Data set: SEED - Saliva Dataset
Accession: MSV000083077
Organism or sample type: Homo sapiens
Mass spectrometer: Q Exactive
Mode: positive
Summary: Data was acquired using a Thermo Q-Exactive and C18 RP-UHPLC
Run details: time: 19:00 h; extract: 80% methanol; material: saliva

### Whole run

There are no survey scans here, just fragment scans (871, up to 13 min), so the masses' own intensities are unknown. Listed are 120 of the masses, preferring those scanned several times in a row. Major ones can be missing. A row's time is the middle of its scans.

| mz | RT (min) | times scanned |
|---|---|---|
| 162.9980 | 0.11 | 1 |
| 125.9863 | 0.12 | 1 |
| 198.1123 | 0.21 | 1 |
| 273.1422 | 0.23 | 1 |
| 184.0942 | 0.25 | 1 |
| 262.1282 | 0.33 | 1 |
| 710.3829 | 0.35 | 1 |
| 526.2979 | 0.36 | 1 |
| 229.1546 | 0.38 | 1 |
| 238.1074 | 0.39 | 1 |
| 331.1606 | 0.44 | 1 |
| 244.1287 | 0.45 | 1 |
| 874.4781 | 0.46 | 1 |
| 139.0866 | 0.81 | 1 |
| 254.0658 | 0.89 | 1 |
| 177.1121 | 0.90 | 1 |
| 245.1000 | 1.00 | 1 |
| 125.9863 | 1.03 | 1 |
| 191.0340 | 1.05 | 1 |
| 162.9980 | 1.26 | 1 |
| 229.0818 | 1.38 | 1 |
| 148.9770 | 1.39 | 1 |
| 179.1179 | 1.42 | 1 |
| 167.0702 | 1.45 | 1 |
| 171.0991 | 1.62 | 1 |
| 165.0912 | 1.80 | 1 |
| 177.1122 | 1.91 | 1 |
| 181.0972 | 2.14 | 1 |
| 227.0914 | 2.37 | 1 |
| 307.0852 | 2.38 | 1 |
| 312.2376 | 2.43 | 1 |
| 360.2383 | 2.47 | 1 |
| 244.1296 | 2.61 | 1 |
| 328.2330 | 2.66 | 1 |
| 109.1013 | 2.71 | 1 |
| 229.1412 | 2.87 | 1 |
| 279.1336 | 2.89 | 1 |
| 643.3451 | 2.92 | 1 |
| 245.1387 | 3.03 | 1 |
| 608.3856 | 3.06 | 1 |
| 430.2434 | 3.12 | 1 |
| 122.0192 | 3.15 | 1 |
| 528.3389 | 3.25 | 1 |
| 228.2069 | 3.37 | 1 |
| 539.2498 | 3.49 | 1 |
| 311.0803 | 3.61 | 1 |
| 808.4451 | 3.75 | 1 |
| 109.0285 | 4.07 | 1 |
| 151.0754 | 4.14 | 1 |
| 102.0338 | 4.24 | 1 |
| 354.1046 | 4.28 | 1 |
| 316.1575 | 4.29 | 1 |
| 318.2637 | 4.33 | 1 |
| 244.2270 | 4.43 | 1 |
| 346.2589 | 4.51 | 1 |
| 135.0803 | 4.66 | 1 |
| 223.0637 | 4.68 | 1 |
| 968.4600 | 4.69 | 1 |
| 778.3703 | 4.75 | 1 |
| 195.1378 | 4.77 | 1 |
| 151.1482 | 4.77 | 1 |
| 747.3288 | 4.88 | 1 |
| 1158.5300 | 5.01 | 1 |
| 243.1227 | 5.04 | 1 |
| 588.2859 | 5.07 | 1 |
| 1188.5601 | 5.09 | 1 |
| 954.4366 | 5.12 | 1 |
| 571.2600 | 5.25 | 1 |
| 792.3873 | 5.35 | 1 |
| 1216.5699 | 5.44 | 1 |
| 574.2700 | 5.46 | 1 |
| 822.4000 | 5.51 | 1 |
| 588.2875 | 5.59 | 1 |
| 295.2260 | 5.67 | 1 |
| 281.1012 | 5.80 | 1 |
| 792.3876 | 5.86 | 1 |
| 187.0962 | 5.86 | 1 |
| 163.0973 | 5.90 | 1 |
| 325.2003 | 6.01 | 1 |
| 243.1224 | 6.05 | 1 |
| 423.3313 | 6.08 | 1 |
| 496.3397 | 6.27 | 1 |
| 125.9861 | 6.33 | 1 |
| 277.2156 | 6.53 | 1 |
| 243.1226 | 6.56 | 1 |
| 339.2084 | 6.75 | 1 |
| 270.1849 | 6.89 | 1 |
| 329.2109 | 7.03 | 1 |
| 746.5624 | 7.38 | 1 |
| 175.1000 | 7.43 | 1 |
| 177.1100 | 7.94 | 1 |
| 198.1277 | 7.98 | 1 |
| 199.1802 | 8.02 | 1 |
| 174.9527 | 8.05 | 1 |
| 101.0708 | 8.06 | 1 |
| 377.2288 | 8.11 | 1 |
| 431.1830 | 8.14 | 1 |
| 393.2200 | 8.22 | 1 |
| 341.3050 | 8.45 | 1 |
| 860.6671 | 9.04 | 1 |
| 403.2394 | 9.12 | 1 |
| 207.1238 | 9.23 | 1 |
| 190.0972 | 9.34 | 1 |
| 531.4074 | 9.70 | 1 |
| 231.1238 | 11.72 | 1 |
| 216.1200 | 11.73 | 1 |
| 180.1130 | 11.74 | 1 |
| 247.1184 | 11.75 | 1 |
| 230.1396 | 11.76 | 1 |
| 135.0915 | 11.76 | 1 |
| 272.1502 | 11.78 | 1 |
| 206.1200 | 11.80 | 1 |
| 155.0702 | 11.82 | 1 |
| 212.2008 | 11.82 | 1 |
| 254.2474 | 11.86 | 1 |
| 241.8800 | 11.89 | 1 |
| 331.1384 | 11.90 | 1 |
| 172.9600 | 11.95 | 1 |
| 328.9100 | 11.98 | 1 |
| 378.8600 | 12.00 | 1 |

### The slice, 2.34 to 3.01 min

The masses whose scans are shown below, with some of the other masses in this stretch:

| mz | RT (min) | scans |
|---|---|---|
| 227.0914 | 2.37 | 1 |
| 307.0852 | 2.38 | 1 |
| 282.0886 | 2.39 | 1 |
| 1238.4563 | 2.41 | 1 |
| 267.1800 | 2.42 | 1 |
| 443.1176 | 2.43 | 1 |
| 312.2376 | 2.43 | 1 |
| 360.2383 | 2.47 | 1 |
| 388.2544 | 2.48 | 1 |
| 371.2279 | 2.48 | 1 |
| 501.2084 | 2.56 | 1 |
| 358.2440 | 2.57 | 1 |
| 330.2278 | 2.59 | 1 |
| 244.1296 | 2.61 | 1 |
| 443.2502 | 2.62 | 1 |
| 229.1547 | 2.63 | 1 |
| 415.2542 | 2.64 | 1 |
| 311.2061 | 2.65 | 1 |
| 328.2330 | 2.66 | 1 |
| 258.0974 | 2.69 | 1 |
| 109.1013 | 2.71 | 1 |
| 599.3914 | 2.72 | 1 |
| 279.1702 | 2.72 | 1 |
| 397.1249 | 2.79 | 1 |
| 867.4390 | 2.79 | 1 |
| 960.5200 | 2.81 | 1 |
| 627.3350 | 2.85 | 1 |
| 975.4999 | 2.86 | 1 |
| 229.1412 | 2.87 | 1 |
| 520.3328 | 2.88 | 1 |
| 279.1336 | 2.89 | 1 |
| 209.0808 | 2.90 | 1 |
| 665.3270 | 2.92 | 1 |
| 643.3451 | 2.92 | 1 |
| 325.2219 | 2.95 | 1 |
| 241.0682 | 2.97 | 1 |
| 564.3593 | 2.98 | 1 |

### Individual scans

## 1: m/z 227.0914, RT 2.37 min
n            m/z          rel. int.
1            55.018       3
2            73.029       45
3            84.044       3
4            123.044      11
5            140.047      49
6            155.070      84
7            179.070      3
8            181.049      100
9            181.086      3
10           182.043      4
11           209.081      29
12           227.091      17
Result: [M+H]+ of C11H14O5, probably COc1cc(C(=O)CCO)cc(OC)c1O. Class: Organooxygen compounds.
Fragment ions: 73.029 C3H5O2+ | 123.044 C7H7O2+ | 140.047 C7H8O3+• | 155.070 C8H11O3+ (loss of C3H4O2) | 181.049 C9H9O4+ (loss of C2H6O) | 209.081 C11H13O4+ (loss of H2O) | 227.091 precursor
Ranked candidates for C11H14O5 [M+H]+: COc1cc(C(=O)CCO)cc(OC)c1O: 73% | none of these: 27%

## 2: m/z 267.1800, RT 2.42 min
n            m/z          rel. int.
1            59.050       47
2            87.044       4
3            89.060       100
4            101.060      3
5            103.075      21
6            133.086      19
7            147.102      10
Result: The ion is C12H27O6+. Class: Organooxygen compounds.
Fragment ions: 59.050 C3H7O+ | 89.060 C4H9O2+ | 103.075 C5H11O2+ | 133.086 C6H13O3+ | 147.102 C7H15O3+

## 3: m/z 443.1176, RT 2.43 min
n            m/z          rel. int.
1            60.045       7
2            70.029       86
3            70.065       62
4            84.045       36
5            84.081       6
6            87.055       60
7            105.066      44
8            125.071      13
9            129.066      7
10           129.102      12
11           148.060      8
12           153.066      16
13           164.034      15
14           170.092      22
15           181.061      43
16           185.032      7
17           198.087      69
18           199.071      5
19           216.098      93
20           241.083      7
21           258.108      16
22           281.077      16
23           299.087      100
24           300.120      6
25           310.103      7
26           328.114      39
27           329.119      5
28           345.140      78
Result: Likely formula C13H23N4O11P ([M+H]+, ion C13H24N4O11P+).
Fragment ions: 60.045 C2H6NO+ | 70.029 C3H4NO+ | 70.065 C4H8N+ | 84.045 C4H6NO+ | 84.081 C5H10N+ | 87.055 C3H7N2O+ | 105.066 C3H9N2O2+ | 125.071 C6H9N2O+ | 129.066 C5H9N2O2+ | 129.102 C6H13N2O+ | 148.060 C5H10NO4+ | 153.066 C7H9N2O2+ | 164.034 C8H6NO3+ | 170.092 C7H12N3O2+ | 181.061 C8H9N2O3+ | 185.032 C3H10N2O5P+ | 198.087 C8H12N3O3+ | 199.071 C8H11N2O4+ | 216.098 C8H14N3O4+ | 258.108 C10H16N3O5+ | 281.077 C12H13N2O6+ | 299.087 C12H15N2O7+ | 345.140 C13H21N4O7+ (loss of H3PO4)
Ranked candidates for C13H23N4O11P [M+H]+: NC(=O)CCC(NC(=O)C(N)COP(=O)(O)O)C(=O)NC(CCC(=O)O)C(=O)O (in silico): 22% | none of these: 78%

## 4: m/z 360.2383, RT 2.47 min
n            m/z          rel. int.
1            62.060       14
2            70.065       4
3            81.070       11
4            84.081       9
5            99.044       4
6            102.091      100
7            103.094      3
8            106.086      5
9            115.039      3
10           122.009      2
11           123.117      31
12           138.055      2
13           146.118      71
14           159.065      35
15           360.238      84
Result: Likely formula C18H33NO6 ([M+H]+, ion C18H34NO6+).
Fragment ions: 62.060 C2H8NO+ | 70.065 C4H8N+ | 81.070 C6H9+ | 84.081 C5H10N+ | 102.091 C5H12NO+ | 106.086 C4H12NO2+ | 123.117 C9H15+ | 146.118 C7H16NO2+ | 159.065 C7H11O4+ | 360.238 precursor
Ranked candidates for C18H33NO6 [M+H]+: COC(=O)CCC(=O)OC1CC(C)(C)N(OCC(C)(C)O)C(C)(C)C1: 4% | CC(C)(O)CON1C(C)(C)CC(OC(=O)CCCC(=O)O)CC1(C)C: 3% | CC1(C)CC(O)CC(C)(C)N1CCOCCOC(=O)CCCC(=O)O (in silico): 3% | none of these: 90%

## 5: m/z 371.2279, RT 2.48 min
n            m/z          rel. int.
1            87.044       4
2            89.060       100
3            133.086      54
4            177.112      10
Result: Best structure, with high confidence: Octaethylene glycol, OCCOCCOCCOCCOCCOCCOCCOCCO (C16H34O9, [M+H]+). Class: Organooxygen compounds.
Fragment ions: 87.044 C4H7O2+ | 89.060 C4H9O2+ | 133.086 C6H13O3+ | 177.112 C8H17O4+
Ranked candidates for C16H34O9 [M+H]+: Octaethylene glycol, OCCOCCOCCOCCOCCOCCOCCOCCO: 92% | none of these: 8%

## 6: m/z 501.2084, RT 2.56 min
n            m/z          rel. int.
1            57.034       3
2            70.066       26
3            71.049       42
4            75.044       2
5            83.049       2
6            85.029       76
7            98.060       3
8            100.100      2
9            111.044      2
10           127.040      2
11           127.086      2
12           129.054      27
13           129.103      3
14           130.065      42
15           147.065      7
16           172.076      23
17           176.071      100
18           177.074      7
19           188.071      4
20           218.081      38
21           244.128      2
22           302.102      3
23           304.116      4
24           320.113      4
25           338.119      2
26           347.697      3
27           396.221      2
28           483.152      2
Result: Likely formula C22H29NO11 ([M+NH4]+, ion C22H33N2O11+).
Fragment ions: 70.066 C4H8N+ | 71.049 C4H7O+ | 85.029 C4H5O2+ | 129.054 C6H9O3+ | 130.065 C9H8N+ | 147.065 C6H11O4+ | 172.076 C11H10NO+ | 176.071 C10H10NO2+ | 218.081 C12H12NO3+ | 320.113 C16H18NO6+
Ranked candidates for C22H29NO11 [M+NH4]+: CC1OC(OCC2OC(n3cc(CC(=O)O)c4ccccc43)C(O)C(O)C2O)C(O)C(O)C1O: 17% | CC1OC(OC2C(O)C(O)C(CO)OC2n2cc(CC(=O)O)c3ccccc32)C(O)C(O)C1O (in silico): 7% | none of these: 76%

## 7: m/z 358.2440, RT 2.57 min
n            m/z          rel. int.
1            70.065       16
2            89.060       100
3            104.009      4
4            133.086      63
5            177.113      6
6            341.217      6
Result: Likely formula C15H32O8 ([M+NH4]+, ion C15H36NO8+). Class: Organooxygen compounds.
Fragment ions: 89.060 C4H9O2+ | 133.086 C6H13O3+ | 177.113 C8H17O4+ | 341.217 C15H33O8+ (loss of NH3)

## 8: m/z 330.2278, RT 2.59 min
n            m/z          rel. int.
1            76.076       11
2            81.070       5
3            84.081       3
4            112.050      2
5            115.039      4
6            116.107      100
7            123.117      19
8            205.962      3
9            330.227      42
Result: Likely formula C17H31NO5 ([M+H]+, ion C17H32NO5+). Class: Fatty Acyls.
Fragment ions: 76.076 C3H10NO+ | 81.070 C6H9+ | 116.107 C6H14NO+ | 123.117 C9H15+ | 330.227 precursor
Ranked candidates for C17H31NO5 [M+H]+: COCCN1C(C)(C)CC(OC(=O)CCCC(=O)O)CC1(C)C (in silico): 9% | COCCN1C(C)(C)CC(OC(=O)CCC(=O)OC)CC1(C)C (in silico): 6% | none of these: 85%

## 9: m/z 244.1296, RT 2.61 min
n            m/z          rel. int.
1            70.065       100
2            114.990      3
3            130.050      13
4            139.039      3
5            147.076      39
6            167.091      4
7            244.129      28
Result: [M+H]+ of C10H17N3O4; probably Pro-Gln, NC(=O)CCC(NC(=O)C1CCCN1)C(=O)O or a near isomer.
Fragment ions: 70.065 C4H8N+ | 130.050 C5H8NO3+ | 147.076 C5H11N2O3+ (loss of C5H7NO) | 244.129 precursor

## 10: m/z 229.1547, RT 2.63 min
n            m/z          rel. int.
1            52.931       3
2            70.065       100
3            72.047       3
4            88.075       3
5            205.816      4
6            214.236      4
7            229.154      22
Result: Likely formula C11H20N2O3 ([M+H]+, ion C11H21N2O3+).
Fragment ions: 70.065 C4H8N+ | 229.154 precursor
Ranked candidates for C11H20N2O3 [M+H]+: Pro-ile, CCC(C)C(NC(=O)C1CCCN1)C(=O)O: 20% | none of these: 80%

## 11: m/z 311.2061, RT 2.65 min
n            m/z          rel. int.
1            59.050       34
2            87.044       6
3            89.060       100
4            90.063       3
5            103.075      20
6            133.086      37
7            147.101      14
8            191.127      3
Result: Likely formula C14H30O7 ([M+H]+, ion C14H31O7+). Class: Organooxygen compounds.
Fragment ions: 59.050 C3H7O+ | 87.044 C4H7O2+ | 89.060 C4H9O2+ | 103.075 C5H11O2+ | 133.086 C6H13O3+ | 147.101 C7H15O3+
Ranked candidates for C14H30O7 [M+H]+: CC(O)COC(C)COCCOCCOCCOCCO (in silico): 8% | CC(CO)OCC(C)OCCOCCOCCOCCO (in silico): 7% | CC(O)COCCOCCOCCOCCOCC(C)O (in silico): 3% | none of these: 82%

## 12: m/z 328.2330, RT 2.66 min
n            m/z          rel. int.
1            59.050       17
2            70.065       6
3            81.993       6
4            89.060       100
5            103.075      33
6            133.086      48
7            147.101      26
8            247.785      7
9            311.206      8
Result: Comes out with scan 11, and the two masses fit one molecule, C14H30O7, as [M+H]+ there and [M+NH4]+ here. [M+NH4]+ of C14H30O7; best candidate, uncertain: COCCOCCOCCOCCOCCOCCOC. Class: Organooxygen compounds.
Fragment ions: 59.050 C3H7O+ | 89.060 C4H9O2+ | 103.075 C5H11O2+ | 133.086 C6H13O3+ | 147.101 C7H15O3+ | 311.206 C14H31O7+ (loss of NH3)
Ranked candidates for C14H30O7 [M+NH4]+: COCCOCCOCCOCCOCCOCCOC: 59% | none of these: 41%

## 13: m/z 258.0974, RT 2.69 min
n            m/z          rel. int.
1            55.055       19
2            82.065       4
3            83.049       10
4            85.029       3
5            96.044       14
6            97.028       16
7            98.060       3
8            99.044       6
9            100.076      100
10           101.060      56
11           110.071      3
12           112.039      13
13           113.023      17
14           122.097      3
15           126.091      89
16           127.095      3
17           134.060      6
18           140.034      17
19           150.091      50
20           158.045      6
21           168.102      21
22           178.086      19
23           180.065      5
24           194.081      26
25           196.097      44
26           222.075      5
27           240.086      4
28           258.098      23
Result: The ion is C11H16NO6+.
Fragment ions: 55.055 C4H7+ | 83.049 C5H7O+ | 96.044 C5H6NO+ | 97.028 C5H5O2+ | 99.044 C5H7O2+ | 100.076 C5H10NO+ | 101.060 C5H9O2+ | 112.039 C5H6NO2+ | 113.023 C5H5O3+ | 126.091 C7H12NO+ | 134.060 C8H8NO+ | 140.034 C6H6NO3+ | 150.091 C9H12NO+ | 158.045 C6H8NO4+ | 168.102 C9H14NO2+ (loss of C2H2O4) | 178.086 C10H12NO2+ (loss of CH4O4) | 180.065 C9H10NO3+ (loss of C2H6O3) | 194.081 C10H12NO3+ (loss of CH2O2 + H2O) | 196.097 C10H14NO3+ (loss of CH2O3) | 222.075 C11H12NO4+ (loss of 2 H2O) | 258.098 precursor

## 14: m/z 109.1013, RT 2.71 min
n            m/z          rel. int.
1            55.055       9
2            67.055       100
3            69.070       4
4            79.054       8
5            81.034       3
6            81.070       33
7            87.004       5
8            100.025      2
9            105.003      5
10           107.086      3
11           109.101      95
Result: The ion is C8H13+. May be an in-source fragment.
Fragment ions: 55.055 C4H7+ (loss of C4H6) | 67.055 C5H7+ (loss of C3H6) | 79.054 C6H7+ (loss of C2H6) | 81.070 C6H9+ (loss of C2H4) | 109.101 precursor

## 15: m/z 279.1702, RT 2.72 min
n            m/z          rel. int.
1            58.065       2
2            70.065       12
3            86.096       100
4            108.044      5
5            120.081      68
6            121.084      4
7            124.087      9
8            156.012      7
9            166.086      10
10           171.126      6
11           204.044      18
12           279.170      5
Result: C15H22N2O3, [M+H]+: H-Leu-Phe-OH or an isomer (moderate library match). CC(C)CC(N)C(=O)NC(Cc1ccccc1)C(=O)O.
Fragment ions: 70.065 C4H8N+ | 86.096 C5H12N+ | 120.081 C8H10N+ | 166.086 C9H12NO2+ | 279.170 precursor

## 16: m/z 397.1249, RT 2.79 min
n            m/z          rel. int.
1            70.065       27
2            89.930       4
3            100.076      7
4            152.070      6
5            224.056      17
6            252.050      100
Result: By mass alone: 100.076 C5H10NO+, 70.065 C4H8N+. No formula scored well. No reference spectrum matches.

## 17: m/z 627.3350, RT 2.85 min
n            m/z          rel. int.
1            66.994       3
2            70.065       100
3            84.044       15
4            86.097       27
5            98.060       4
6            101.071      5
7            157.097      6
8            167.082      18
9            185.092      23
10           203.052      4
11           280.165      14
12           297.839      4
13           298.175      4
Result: The ion is C28H47N6O10+. Class: Carboxylic acids and derivatives.
Fragment ions: 70.065 C4H8N+ | 84.044 C4H6NO+ | 86.097 C5H12N+ | 101.071 C4H9N2O+ | 157.097 C7H13N2O2+ | 167.082 C8H11N2O2+ | 185.092 C8H13N2O3+

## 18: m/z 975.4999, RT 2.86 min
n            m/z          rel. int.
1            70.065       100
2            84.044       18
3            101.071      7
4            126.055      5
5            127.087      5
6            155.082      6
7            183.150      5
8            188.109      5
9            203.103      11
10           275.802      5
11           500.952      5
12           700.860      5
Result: Best ion formula, uncertain: C45H68N12NaO11+. Another ion of the same compound would help confirm this.
Fragment ions: 70.065 C4H8N+ | 84.044 C4H6NO+ | 101.071 C4H9N2O+ | 126.055 C6H8NO2+ | 127.087 C6H11N2O+ | 155.082 C7H11N2O2+ | 183.150 C10H19N2O+

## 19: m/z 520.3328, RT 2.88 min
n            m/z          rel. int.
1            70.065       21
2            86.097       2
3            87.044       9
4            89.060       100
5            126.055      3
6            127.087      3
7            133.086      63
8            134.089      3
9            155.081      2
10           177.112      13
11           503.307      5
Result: The ion is C22H50NO12+. Class: Organooxygen compounds.
Fragment ions: 87.044 C4H7O2+ | 89.060 C4H9O2+ | 133.086 C6H13O3+ | 177.112 C8H17O4+ | 503.307 C22H47O12+ (loss of NH3)

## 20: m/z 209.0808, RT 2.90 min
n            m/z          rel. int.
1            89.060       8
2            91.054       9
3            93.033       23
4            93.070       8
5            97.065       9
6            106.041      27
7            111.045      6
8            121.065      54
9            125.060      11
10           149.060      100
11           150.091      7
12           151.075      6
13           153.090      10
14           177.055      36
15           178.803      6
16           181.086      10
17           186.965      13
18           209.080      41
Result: The ion is C11H13O4+.
Fragment ions: 89.060 C4H9O2+ | 91.054 C7H7+ | 93.033 C6H5O+ | 93.070 C7H9+ | 97.065 C6H9O+ | 106.041 C7H6O+• | 111.045 C6H7O2+ (loss of C5H6O2) | 121.065 C8H9O+ (loss of C3H4O3) | 125.060 C7H9O2+ (loss of C4H4O2) | 149.060 C9H9O2+ (loss of C2H4O2) | 151.075 C9H11O2+ (loss of C2H2O2) | 153.090 C9H13O2+ (loss of C2O2) | 177.055 C10H9O3+ (loss of CH4O) | 181.086 C10H13O3+ (loss of CO) | 209.080 precursor

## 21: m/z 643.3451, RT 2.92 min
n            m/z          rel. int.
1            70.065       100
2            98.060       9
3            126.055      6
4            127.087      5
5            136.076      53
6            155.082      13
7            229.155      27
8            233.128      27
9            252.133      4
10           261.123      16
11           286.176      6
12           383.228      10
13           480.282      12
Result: Likely formula C32H46N6O8 ([M+H]+, ion C32H47N6O8+). Class: Polypeptides.
Fragment ions: 70.065 C4H8N+ | 98.060 C5H8NO+ | 126.055 C6H8NO2+ | 127.087 C6H11N2O+ | 136.076 C8H10NO+ | 155.082 C7H11N2O2+ | 229.155 C11H21N2O3+ | 233.128 C13H17N2O2+ | 252.133 C12H18N3O3+ | 261.123 C14H17N2O3+ | 286.176 C13H24N3O4+ | 383.228 C18H31N4O5+ | 480.282 C23H38N5O6+
Ranked candidates for C32H46N6O8 [M+H]+: CCC(C)C(NC(=O)C1CCCN1C(=O)CNC(=O)C1CCCN1C(=O)C1CCCN1C(=O)C(N)Cc1ccc(O)cc1)C(=O)O (in silico): 9% | CC(C)CC(NC(=O)C1CCCN1C(=O)CNC(=O)C1CCCN1C(=O)C1CCCN1C(=O)C(N)Cc1ccc(O)cc1)C(=O)O (in silico): 7% | none of these: 84%

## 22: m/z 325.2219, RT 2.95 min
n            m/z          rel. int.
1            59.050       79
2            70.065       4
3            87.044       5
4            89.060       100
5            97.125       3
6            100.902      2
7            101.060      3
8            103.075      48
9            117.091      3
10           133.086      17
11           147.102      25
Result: Likely formula C15H32O7 ([M+H]+, ion C15H33O7+). Class: Organooxygen compounds.
Fragment ions: 59.050 C3H7O+ | 87.044 C4H7O2+ | 89.060 C4H9O2+ | 103.075 C5H11O2+ | 133.086 C6H13O3+ | 147.102 C7H15O3+
Ranked candidates for C15H32O7 [M+H]+: OCCCOCCCOCCCOCCOCCOCCO (in silico): 6% | CCOCCOCCOCCOCCOCCOCCOC: 5% | COCCOCCCOCCOCCOCCOCCOC (in silico): 3% | none of these: 86%

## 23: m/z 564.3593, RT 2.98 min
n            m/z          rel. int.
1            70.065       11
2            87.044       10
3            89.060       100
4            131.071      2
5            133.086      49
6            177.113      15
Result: The ion is C24H54NO13+. Class: Organooxygen compounds.
Fragment ions: 87.044 C4H7O2+ | 89.060 C4H9O2+ | 133.086 C6H13O3+ | 177.113 C8H17O4+

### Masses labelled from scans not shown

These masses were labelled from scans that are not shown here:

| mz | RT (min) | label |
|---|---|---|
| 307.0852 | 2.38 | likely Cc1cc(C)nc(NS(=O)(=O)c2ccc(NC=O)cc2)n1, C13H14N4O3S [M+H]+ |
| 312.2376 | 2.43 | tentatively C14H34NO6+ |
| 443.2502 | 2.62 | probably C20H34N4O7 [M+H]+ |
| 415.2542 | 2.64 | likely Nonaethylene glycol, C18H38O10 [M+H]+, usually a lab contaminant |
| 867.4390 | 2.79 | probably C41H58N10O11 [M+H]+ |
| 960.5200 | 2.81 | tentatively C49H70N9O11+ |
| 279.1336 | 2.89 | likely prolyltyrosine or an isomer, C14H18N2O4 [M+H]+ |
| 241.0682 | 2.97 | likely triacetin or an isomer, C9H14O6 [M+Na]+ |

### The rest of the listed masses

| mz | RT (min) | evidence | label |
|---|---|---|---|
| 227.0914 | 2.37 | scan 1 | likely COc1cc(C(=O)CCO)cc(OC)c1O, C11H14O5 [M+H]+ |
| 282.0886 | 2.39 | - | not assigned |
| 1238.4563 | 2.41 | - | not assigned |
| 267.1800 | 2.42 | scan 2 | C12H27O6+ |
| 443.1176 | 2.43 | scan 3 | probably C13H23N4O11P [M+H]+ |
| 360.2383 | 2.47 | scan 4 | probably C18H33NO6 [M+H]+ |
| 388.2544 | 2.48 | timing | probably [M+NH4]+ of the molecule that gives 371.2279 (Octaethylene glycol), usually a lab contaminant |
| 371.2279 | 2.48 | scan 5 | Octaethylene glycol, C16H34O9 [M+H]+, usually a lab contaminant |
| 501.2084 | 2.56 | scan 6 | probably C22H29NO11 [M+NH4]+ |
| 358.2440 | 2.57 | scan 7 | probably C15H32O8 [M+NH4]+ |
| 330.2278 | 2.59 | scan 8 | probably C17H31NO5 [M+H]+ |
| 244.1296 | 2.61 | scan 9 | likely Pro-Gln or an isomer, C10H17N3O4 [M+H]+ |
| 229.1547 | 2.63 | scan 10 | probably C11H20N2O3 [M+H]+ |
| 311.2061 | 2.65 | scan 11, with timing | probably [M+H]+ of the molecule that gives 328.2330 (tentatively COCCOCCOCCOCCOCCOCCOC), usually a lab contaminant |
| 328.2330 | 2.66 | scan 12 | tentatively COCCOCCOCCOCCOCCOCCOC, C14H30O7 [M+NH4]+, usually a lab contaminant |
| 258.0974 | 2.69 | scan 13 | C11H16NO6+ |
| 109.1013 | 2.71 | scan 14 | C8H13+ |
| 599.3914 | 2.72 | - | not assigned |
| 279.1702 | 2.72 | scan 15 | tentatively H-Leu-Phe-OH or an isomer, C15H22N2O3 [M+H]+ |
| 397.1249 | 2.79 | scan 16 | not assigned |
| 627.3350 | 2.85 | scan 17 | C28H47N6O10+ |
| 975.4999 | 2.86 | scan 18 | tentatively C45H68N12NaO11+ |
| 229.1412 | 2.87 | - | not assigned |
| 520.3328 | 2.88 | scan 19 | C22H50NO12+ |
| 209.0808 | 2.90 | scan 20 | C11H13O4+ |
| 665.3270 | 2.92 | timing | probably [M+Na]+ of the molecule that gives 643.3451 (C32H46N6O8) |
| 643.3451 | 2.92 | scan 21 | probably C32H46N6O8 [M+H]+ |
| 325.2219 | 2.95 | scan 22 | probably C15H32O7 [M+H]+ |
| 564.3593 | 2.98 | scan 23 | C24H54NO13+ |

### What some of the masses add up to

- At 2.48 min, 2 masses probably come from one molecule, Octaethylene glycol (C16H34O9), usually a lab contaminant: 371.2279 [M+H]+ and 388.2544 [M+NH4]+.
- At 2.66 min, 2 masses probably come from one molecule, tentatively COCCOCCOCCOCCOCCOCCOC (C14H30O7), usually a lab contaminant: 328.2330 [M+NH4]+ and 311.2061 [M+H]+.
- At 2.92 min, 2 masses probably come from one molecule, C32H46N6O8: 643.3451 [M+H]+ and 665.3270 [M+Na]+.